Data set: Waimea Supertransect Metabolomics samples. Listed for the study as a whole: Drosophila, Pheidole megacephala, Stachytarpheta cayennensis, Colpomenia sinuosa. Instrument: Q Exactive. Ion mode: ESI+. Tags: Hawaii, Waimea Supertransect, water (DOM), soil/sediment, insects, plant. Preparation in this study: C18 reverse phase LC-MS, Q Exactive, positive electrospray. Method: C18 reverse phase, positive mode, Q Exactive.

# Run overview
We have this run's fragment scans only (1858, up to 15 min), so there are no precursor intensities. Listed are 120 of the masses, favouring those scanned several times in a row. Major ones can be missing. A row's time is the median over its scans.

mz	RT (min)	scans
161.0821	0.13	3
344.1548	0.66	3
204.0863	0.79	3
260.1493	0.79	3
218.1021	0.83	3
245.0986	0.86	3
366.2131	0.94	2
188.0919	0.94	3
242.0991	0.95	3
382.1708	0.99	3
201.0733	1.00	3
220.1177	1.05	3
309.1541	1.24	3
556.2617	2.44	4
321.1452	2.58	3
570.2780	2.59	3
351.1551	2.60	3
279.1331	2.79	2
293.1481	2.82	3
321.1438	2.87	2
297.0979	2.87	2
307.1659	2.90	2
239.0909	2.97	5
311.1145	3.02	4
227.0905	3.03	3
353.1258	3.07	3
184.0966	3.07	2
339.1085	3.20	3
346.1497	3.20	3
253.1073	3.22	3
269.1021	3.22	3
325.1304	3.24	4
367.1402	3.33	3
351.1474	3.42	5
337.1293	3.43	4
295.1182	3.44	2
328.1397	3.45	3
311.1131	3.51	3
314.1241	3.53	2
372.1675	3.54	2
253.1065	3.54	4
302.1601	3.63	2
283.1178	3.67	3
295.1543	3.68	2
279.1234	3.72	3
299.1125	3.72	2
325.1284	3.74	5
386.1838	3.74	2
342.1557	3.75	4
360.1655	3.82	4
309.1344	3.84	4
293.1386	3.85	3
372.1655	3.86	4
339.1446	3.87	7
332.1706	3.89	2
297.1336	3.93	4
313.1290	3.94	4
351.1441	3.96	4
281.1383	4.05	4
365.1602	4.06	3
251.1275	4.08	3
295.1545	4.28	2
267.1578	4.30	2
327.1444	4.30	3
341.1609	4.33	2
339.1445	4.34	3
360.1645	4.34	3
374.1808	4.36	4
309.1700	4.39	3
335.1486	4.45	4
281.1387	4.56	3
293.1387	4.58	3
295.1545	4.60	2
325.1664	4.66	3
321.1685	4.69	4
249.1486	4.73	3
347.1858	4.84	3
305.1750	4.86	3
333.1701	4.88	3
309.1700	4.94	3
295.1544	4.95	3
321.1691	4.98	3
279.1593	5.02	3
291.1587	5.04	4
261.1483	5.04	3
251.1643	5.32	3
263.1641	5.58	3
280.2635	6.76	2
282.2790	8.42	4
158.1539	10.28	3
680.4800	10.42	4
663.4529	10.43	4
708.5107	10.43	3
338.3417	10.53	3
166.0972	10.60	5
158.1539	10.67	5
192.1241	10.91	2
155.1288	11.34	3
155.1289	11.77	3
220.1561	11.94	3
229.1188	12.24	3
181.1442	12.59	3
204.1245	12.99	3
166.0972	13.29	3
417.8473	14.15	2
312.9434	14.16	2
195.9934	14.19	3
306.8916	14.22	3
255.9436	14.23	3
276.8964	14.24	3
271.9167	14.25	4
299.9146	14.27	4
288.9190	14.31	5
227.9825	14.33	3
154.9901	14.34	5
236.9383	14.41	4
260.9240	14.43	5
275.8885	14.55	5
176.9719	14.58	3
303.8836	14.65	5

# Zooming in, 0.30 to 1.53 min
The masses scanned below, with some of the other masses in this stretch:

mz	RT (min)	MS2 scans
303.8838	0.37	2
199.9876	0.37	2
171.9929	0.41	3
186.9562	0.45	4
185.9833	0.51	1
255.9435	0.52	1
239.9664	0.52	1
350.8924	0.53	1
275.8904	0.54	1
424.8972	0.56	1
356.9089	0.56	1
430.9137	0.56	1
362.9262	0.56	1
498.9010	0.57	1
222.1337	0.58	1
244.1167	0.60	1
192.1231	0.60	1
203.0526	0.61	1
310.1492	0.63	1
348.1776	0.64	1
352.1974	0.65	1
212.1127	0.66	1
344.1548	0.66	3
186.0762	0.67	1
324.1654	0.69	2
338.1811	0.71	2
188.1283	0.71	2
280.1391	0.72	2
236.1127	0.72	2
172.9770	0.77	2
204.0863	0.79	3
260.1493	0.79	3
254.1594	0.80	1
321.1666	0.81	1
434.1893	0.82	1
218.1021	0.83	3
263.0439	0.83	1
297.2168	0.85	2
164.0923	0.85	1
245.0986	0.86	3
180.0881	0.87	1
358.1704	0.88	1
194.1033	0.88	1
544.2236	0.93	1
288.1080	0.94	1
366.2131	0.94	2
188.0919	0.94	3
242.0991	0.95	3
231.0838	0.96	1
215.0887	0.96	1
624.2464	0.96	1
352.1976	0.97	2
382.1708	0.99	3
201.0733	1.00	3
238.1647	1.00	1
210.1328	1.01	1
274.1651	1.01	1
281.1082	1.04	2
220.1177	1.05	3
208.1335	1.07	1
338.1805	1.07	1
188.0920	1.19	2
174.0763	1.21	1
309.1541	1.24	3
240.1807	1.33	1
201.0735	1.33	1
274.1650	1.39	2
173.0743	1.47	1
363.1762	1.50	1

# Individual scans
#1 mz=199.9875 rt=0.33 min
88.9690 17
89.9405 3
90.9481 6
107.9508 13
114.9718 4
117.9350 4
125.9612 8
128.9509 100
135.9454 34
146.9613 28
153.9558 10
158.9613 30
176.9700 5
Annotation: Likely inorganic or metal-containing ion.

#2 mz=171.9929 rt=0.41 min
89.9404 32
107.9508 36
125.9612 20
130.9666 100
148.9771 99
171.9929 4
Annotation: Likely inorganic or metal-containing ion.

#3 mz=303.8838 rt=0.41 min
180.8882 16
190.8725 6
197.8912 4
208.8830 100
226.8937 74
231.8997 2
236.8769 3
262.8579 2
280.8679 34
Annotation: Likely inorganic or metal-containing ion.

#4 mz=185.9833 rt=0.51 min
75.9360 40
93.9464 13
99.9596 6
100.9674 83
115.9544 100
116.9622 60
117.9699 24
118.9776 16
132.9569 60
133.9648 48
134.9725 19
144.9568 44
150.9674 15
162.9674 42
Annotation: Likely inorganic or metal-containing ion.

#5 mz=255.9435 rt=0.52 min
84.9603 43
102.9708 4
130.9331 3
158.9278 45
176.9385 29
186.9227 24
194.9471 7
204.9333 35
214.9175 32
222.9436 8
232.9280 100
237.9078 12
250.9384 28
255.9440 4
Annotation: Likely inorganic or metal-containing ion.

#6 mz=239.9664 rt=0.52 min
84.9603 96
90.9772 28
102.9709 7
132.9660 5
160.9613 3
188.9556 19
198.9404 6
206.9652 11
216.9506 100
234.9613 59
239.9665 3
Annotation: Likely inorganic or metal-containing ion.

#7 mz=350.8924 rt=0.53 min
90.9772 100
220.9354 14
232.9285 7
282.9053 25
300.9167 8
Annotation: Likely inorganic or metal-containing ion.

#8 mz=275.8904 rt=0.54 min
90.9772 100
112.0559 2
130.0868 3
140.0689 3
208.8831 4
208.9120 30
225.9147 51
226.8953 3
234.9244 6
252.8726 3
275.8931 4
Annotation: Likely inorganic or metal-containing ion.

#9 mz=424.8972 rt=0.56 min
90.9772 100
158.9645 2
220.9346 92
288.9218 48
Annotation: Likely inorganic or metal-containing ion. A better scan would help confirm this.

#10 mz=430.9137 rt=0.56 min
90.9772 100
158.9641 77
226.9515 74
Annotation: Likely salt cluster ion.

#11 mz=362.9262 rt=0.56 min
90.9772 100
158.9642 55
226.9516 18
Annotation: Likely salt cluster ion.

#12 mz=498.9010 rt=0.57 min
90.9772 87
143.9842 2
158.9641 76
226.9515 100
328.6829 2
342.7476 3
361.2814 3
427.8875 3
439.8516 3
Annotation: Likely salt cluster ion.

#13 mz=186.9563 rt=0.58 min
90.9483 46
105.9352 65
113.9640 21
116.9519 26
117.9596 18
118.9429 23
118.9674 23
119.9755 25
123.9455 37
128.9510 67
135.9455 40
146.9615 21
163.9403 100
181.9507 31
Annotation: Likely inorganic or metal-containing ion.

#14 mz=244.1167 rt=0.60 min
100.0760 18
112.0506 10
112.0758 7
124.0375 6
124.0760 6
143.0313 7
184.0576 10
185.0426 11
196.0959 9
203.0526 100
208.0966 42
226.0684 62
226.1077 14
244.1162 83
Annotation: Composition C9H19NNaO5+; not identified further. This ion alone may not settle the call.

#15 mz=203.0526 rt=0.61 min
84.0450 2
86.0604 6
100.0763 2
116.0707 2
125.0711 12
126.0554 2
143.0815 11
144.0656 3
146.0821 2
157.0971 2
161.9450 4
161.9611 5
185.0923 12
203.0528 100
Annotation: By mass alone: 84.0450 C4H6NO+. No confident formula. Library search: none.

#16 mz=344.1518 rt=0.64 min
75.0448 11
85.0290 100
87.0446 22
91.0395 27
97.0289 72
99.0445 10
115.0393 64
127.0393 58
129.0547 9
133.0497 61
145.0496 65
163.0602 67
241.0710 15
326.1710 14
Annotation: By mass alone: 115.0393 C5H7O3+, 97.0289 C5H5O2+, 91.0395 C3H7O3+, 87.0446 C4H7O2+, 85.0290 C4H5O2+, 75.0448 C3H7O2+. Candidate ion formulas, none certain: C16H26NO5S+ 0.29. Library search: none.

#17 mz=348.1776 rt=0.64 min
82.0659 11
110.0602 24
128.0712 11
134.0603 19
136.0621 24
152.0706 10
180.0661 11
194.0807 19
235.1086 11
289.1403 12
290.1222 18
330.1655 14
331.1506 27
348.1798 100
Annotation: Ion formula probably C14H26N3O7+.
Peaks: 82.0659 = C5H8N+; 110.0602 = C6H8NO+; 128.0712 = C6H10NO2+; 134.0603 = C8H8NO+; 152.0706 = C8H10NO2+; 180.0661 = C9H10NO3+; 235.1086 = C12H15N2O3+; 289.1403 = C12H21N2O6+ (C2H5NO lost); 330.1655 = C14H24N3O6+ (H2O lost); 331.1506 = C14H23N2O7+ (NH3 lost); 348.1798 = C14H26N3O7+ precursor

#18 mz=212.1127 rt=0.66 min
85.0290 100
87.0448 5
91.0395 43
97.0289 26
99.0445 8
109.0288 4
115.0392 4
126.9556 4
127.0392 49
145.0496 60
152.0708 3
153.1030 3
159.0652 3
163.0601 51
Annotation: [M+NH4]+ of C7H14O6; a weak lead is Methyl beta-galactoside, COC1OC(CO)C(O)C(O)C1O or something close to it.
Peaks: 85.0290 = C4H5O2+; 87.0448 = C4H7O2+; 91.0395 = C3H7O3+; 97.0289 = C5H5O2+; 99.0445 = C5H7O2+; 109.0288 = C6H5O2+; 127.0392 = C6H7O3+; 145.0496 = C6H9O4+; 163.0601 = C6H11O5+

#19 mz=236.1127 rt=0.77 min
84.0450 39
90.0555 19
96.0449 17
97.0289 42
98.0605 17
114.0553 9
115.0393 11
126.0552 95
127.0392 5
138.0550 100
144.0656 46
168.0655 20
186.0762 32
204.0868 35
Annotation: [M+H]+ of C9H17NO6; probably Methyl 2-acetamido-2-deoxy-glucopyranoside, COC1OC(CO)C(O)C(O)C1NC(C)=O or a near isomer.
Peaks: 84.0450 = C4H6NO+; 90.0555 = C3H8NO2+; 96.0449 = C5H6NO+; 97.0289 = C5H5O2+; 98.0605 = C5H8NO+; 114.0553 = C5H8NO2+; 115.0393 = C5H7O3+; 126.0552 = C6H8NO2+; 127.0392 = C6H7O3+; 138.0550 = C7H8NO2+; 144.0656 = C6H10NO3+ (C3H8O3 lost); 168.0655 = C8H10NO3+; 186.0762 = C8H12NO4+; 204.0868 = C8H14NO5+ (CH4O lost)

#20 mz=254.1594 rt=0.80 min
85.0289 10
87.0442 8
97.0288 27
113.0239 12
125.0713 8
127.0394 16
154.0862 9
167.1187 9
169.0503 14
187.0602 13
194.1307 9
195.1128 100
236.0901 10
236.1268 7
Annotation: Ion formula probably C11H20N5O2+. The call may need more than this one scan.
Peaks: 85.0289 = C4H5O2+; 87.0442 = C4H7O2+; 97.0288 = C5H5O2+; 125.0713 = C6H9N2O+; 154.0862 = C8H12NO2+; 167.1187 = C9H15N2O+ (C2H5N3O lost); 195.1128 = C10H15N2O2+ (CH5N3 lost)
Ranked candidates for C11H19N5O2 [M+H]+: Verpacamide A, NC(N)=NCCCC1NC(=O)C2CCCN2C1=O 0.30; other 0.70

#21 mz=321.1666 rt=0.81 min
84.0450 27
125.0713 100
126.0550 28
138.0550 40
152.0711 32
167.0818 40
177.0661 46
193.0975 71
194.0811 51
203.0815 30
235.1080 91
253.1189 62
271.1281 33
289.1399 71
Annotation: Likely formula C13H24N2O7 ([M+H]+, ion C13H25N2O7+).
Peaks: 84.0450 = C4H6NO+; 125.0713 = C6H9N2O+; 126.0550 = C6H8NO2+; 138.0550 = C7H8NO2+; 152.0711 = C8H10NO2+; 167.0818 = C8H11N2O2+; 193.0975 = C10H13N2O2+; 194.0811 = C10H12NO3+; 203.0815 = C11H11N2O2+; 235.1080 = C12H15N2O3+; 253.1189 = C12H17N2O4+; 289.1399 = C12H21N2O6+ (CH4O lost)

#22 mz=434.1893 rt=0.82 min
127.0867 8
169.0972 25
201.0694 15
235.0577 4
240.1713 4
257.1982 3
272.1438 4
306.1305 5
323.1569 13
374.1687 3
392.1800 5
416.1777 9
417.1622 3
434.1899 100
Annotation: Likely formula C17H31N5O4S2 ([M+H]+, ion C17H32N5O4S2+). A better scan would help confirm this.
Peaks: 127.0867 = C6H11N2O+; 169.0972 = C8H13N2O2+; 240.1713 = C12H22N3O2+; 257.1982 = C12H25N4O2+; 272.1438 = C12H22N3O2S+; 306.1305 = C12H24N3O2S2+; 323.1569 = C12H27N4O2S2+; 374.1687 = C15H28N5O2S2+ (C2H4O2 lost); 392.1800 = C15H30N5O3S2+ (C2H2O lost); 416.1777 = C17H30N5O3S2+ (H2O lost); 417.1622 = C17H29N4O4S2+ (NH3 lost); 434.1899 = C17H32N5O4S2+ precursor

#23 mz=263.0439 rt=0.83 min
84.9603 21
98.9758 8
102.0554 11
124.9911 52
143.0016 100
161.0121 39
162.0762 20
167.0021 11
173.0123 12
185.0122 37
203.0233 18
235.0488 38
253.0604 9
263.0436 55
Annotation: Reads as calcium adduct ion (CaC8H15O7+).

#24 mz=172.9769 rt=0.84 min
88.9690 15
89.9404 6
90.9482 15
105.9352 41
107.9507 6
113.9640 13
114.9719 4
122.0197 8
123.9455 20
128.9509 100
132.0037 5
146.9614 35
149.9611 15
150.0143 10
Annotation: Likely inorganic or metal-containing ion.

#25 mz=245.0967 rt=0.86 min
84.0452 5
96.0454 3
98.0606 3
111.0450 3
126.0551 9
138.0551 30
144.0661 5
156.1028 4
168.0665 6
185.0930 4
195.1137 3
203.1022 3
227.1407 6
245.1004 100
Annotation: By mass alone: 168.0665 C8H10NO3+, 156.1028 C8H14NO2+, 144.0661 C6H10NO3+, 111.0450 C6H7O2+, 98.0606 C5H8NO+, 96.0454 C5H6NO+, 84.0452 C4H6NO+. Candidate ion formulas, none certain: C10H17N2O3S+ 0.11. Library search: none.

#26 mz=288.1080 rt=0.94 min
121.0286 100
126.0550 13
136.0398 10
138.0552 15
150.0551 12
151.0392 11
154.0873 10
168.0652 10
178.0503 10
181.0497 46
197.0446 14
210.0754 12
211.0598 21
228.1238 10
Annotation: Composition C12H18NO7+; not identified further.
Peaks: 121.0286 = C7H5O2+; 126.0550 = C6H8NO2+; 136.0398 = C7H6NO2+; 138.0552 = C7H8NO2+; 150.0551 = C8H8NO2+; 151.0392 = C8H7O3+; 154.0873 = C8H12NO2+; 168.0652 = C8H10NO3+; 178.0503 = C9H8NO3+; 181.0497 = C9H9O4+; 197.0446 = C9H9O5+ (C3H9NO2 lost); 211.0598 = C10H11O5+ (C2H7NO2 lost)

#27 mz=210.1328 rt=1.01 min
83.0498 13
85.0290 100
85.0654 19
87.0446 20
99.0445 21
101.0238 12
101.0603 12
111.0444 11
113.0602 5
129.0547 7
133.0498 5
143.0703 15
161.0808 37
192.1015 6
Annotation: Likely formula C8H16O5 ([M+NH4]+, ion C8H20NO5+).
Peaks: 83.0498 = C5H7O+; 85.0290 = C4H5O2+; 85.0654 = C5H9O+; 87.0446 = C4H7O2+; 99.0445 = C5H7O2+; 101.0238 = C4H5O3+; 101.0603 = C5H9O2+; 111.0444 = C6H7O2+; 113.0602 = C6H9O2+; 129.0547 = C6H9O3+; 133.0498 = C5H9O4+; 143.0703 = C7H11O3+; 161.0808 = C7H13O4+

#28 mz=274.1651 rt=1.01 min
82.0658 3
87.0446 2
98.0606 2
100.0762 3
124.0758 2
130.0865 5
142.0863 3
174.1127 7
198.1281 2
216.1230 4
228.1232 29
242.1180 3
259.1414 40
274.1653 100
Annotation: Formula only (level 4): C13H23NO5, [M+H]+.
Peaks: 82.0658 = C5H8N+; 87.0446 = C4H7O2+; 98.0606 = C5H8NO+; 100.0762 = C5H10NO+; 124.0758 = C7H10NO+; 130.0865 = C6H12NO2+; 142.0863 = C7H12NO2+; 174.1127 = C8H16NO3+; 216.1230 = C10H18NO4+ (C3H6O lost); 228.1232 = C11H18NO4+ (C2H6O lost); 274.1653 = C13H24NO5+ precursor

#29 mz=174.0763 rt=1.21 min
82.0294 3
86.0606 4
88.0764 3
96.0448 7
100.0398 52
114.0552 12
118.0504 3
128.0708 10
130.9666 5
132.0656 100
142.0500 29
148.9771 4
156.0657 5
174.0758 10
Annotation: Likely formula C7H11NO4 ([M+H]+, ion C7H12NO4+).
Peaks: 96.0448 = C5H6NO+ (C2H6O3 lost); 100.0398 = C4H6NO2+ (C3H6O2 lost); 114.0552 = C5H8NO2+ (C2H4O2 lost); 128.0708 = C6H10NO2+ (CH2O2 lost); 132.0656 = C5H10NO3+ (C2H2O lost); 142.0500 = C6H8NO3+ (CH4O lost); 156.0657 = C7H10NO3+ (H2O lost); 174.0758 = C7H12NO4+ precursor

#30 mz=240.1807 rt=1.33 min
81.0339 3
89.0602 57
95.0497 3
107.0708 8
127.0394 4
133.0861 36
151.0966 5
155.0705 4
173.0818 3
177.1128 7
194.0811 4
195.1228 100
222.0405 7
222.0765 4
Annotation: Likely formula C10H22O5 ([M+NH4]+, ion C10H26NO5+).
Peaks: 89.0602 = C4H9O2+; 107.0708 = C4H11O3+; 151.0966 = C6H15O4+ (C4H11NO lost); 177.1128 = C8H17O4+; 195.1228 = C8H19O5+ (C2H7N lost)
Ranked candidates for C10H22O5 [M+NH4]+: 3,6,9,12-Tetraoxatetradecan-1-ol, CCOCCOCCOCCOCCO 0.43; other 0.57

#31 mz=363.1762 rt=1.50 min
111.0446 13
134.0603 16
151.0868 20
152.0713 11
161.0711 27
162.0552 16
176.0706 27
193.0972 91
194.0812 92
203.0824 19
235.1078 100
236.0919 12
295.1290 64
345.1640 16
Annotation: Likely formula C15H26N2O8 ([M+H]+, ion C15H27N2O8+).
Peaks: 111.0446 = C6H7O2+; 134.0603 = C8H8NO+; 151.0868 = C8H11N2O+; 152.0713 = C8H10NO2+; 161.0711 = C9H9N2O+; 162.0552 = C9H8NO2+; 176.0706 = C10H10NO2+; 193.0972 = C10H13N2O2+; 194.0812 = C10H12NO3+; 235.1078 = C12H15N2O3+; 236.0919 = C12H14NO4+; 295.1290 = C14H19N2O5+
Ranked candidates for C15H26N2O8 [M+H]+: COC(=O)C1(OC)CC(O)C(NC(C)=O)C(C(NC(C)=O)C(C)O)O1 (in silico) 0.13; other 0.87

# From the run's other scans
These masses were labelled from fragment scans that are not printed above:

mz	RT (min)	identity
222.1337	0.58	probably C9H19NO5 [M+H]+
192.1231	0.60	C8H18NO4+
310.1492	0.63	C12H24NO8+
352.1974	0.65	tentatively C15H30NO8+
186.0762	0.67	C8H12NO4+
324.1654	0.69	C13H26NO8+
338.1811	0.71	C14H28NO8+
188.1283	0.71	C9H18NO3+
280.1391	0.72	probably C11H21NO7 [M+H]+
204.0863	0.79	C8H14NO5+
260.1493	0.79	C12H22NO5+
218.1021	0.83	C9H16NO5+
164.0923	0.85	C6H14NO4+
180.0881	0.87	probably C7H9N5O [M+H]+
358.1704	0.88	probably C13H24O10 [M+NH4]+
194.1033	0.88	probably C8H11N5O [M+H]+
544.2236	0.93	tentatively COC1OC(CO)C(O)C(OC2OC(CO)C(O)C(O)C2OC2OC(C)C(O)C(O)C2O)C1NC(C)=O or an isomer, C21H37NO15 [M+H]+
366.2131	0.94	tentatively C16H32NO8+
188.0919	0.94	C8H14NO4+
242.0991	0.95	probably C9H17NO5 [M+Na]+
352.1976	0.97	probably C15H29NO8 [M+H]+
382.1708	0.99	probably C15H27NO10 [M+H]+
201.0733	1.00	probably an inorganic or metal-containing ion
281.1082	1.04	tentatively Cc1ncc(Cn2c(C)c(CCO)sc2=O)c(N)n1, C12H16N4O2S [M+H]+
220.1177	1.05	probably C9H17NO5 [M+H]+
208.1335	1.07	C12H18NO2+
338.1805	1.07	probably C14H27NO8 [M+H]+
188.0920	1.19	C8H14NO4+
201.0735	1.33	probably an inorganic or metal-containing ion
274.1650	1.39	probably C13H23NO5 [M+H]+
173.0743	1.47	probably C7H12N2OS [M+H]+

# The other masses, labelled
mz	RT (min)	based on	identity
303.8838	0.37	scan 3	probably an inorganic or metal-containing ion
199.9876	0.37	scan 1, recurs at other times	probably an inorganic or metal-containing ion (perhaps background, or a peak's tail)
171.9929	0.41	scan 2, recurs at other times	probably an inorganic or metal-containing ion (perhaps background, or a peak's tail)
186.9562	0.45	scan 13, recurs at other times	probably an inorganic or metal-containing ion (perhaps background, or a peak's tail)
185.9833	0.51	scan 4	probably an inorganic or metal-containing ion
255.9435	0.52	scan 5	probably an inorganic or metal-containing ion
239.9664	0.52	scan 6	probably an inorganic or metal-containing ion
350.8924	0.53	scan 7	probably an inorganic or metal-containing ion
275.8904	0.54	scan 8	probably an inorganic or metal-containing ion
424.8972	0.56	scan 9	probably an inorganic or metal-containing ion
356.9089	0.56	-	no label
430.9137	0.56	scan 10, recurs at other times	probably a salt cluster ion (perhaps background, or a peak's tail)
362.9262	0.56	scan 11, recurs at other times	probably a salt cluster ion (perhaps background, or a peak's tail)
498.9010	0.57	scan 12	probably a salt cluster ion
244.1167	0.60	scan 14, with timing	probably [M+Na]+ of the molecule that gives 222.1337 (C9H19NO5)
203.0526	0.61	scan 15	no label
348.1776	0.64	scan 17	tentatively C14H26N3O7+
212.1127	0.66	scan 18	tentatively Methyl beta-galactoside or an isomer, C7H14O6 [M+NH4]+
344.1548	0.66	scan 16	no label
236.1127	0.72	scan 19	likely Methyl 2-acetamido-2-deoxy-glucopyranoside or an isomer, C9H17NO6 [M+H]+
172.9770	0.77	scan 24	probably an inorganic or metal-containing ion
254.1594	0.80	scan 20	tentatively C11H20N5O2+
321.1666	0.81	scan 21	probably C13H24N2O7 [M+H]+
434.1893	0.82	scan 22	probably C17H31N5O4S2 [M+H]+
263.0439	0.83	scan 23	probably a calcium adduct ion
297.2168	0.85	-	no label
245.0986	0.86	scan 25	no label
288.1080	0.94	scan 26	C12H18NO7+
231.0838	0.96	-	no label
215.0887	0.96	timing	probably [M+Na]+ of the molecule that gives 210.1328 (C8H16O5)
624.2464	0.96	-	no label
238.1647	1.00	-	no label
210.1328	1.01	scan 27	probably C8H16O5 [M+NH4]+
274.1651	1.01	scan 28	probably C13H23NO5 [M+H]+
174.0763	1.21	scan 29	probably C7H11NO4 [M+H]+
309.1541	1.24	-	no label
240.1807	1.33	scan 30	probably C10H22O5 [M+NH4]+
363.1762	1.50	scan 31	probably C15H26N2O8 [M+H]+

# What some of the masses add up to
- At 0.58 min, 2 masses probably come from one molecule, C9H19NO5: 222.1337 [M+H]+ and 244.1167 [M+Na]+.
- At 1.01 min, 2 masses probably come from one molecule, C8H16O5: 210.1328 [M+NH4]+ and 215.0887 [M+Na]+.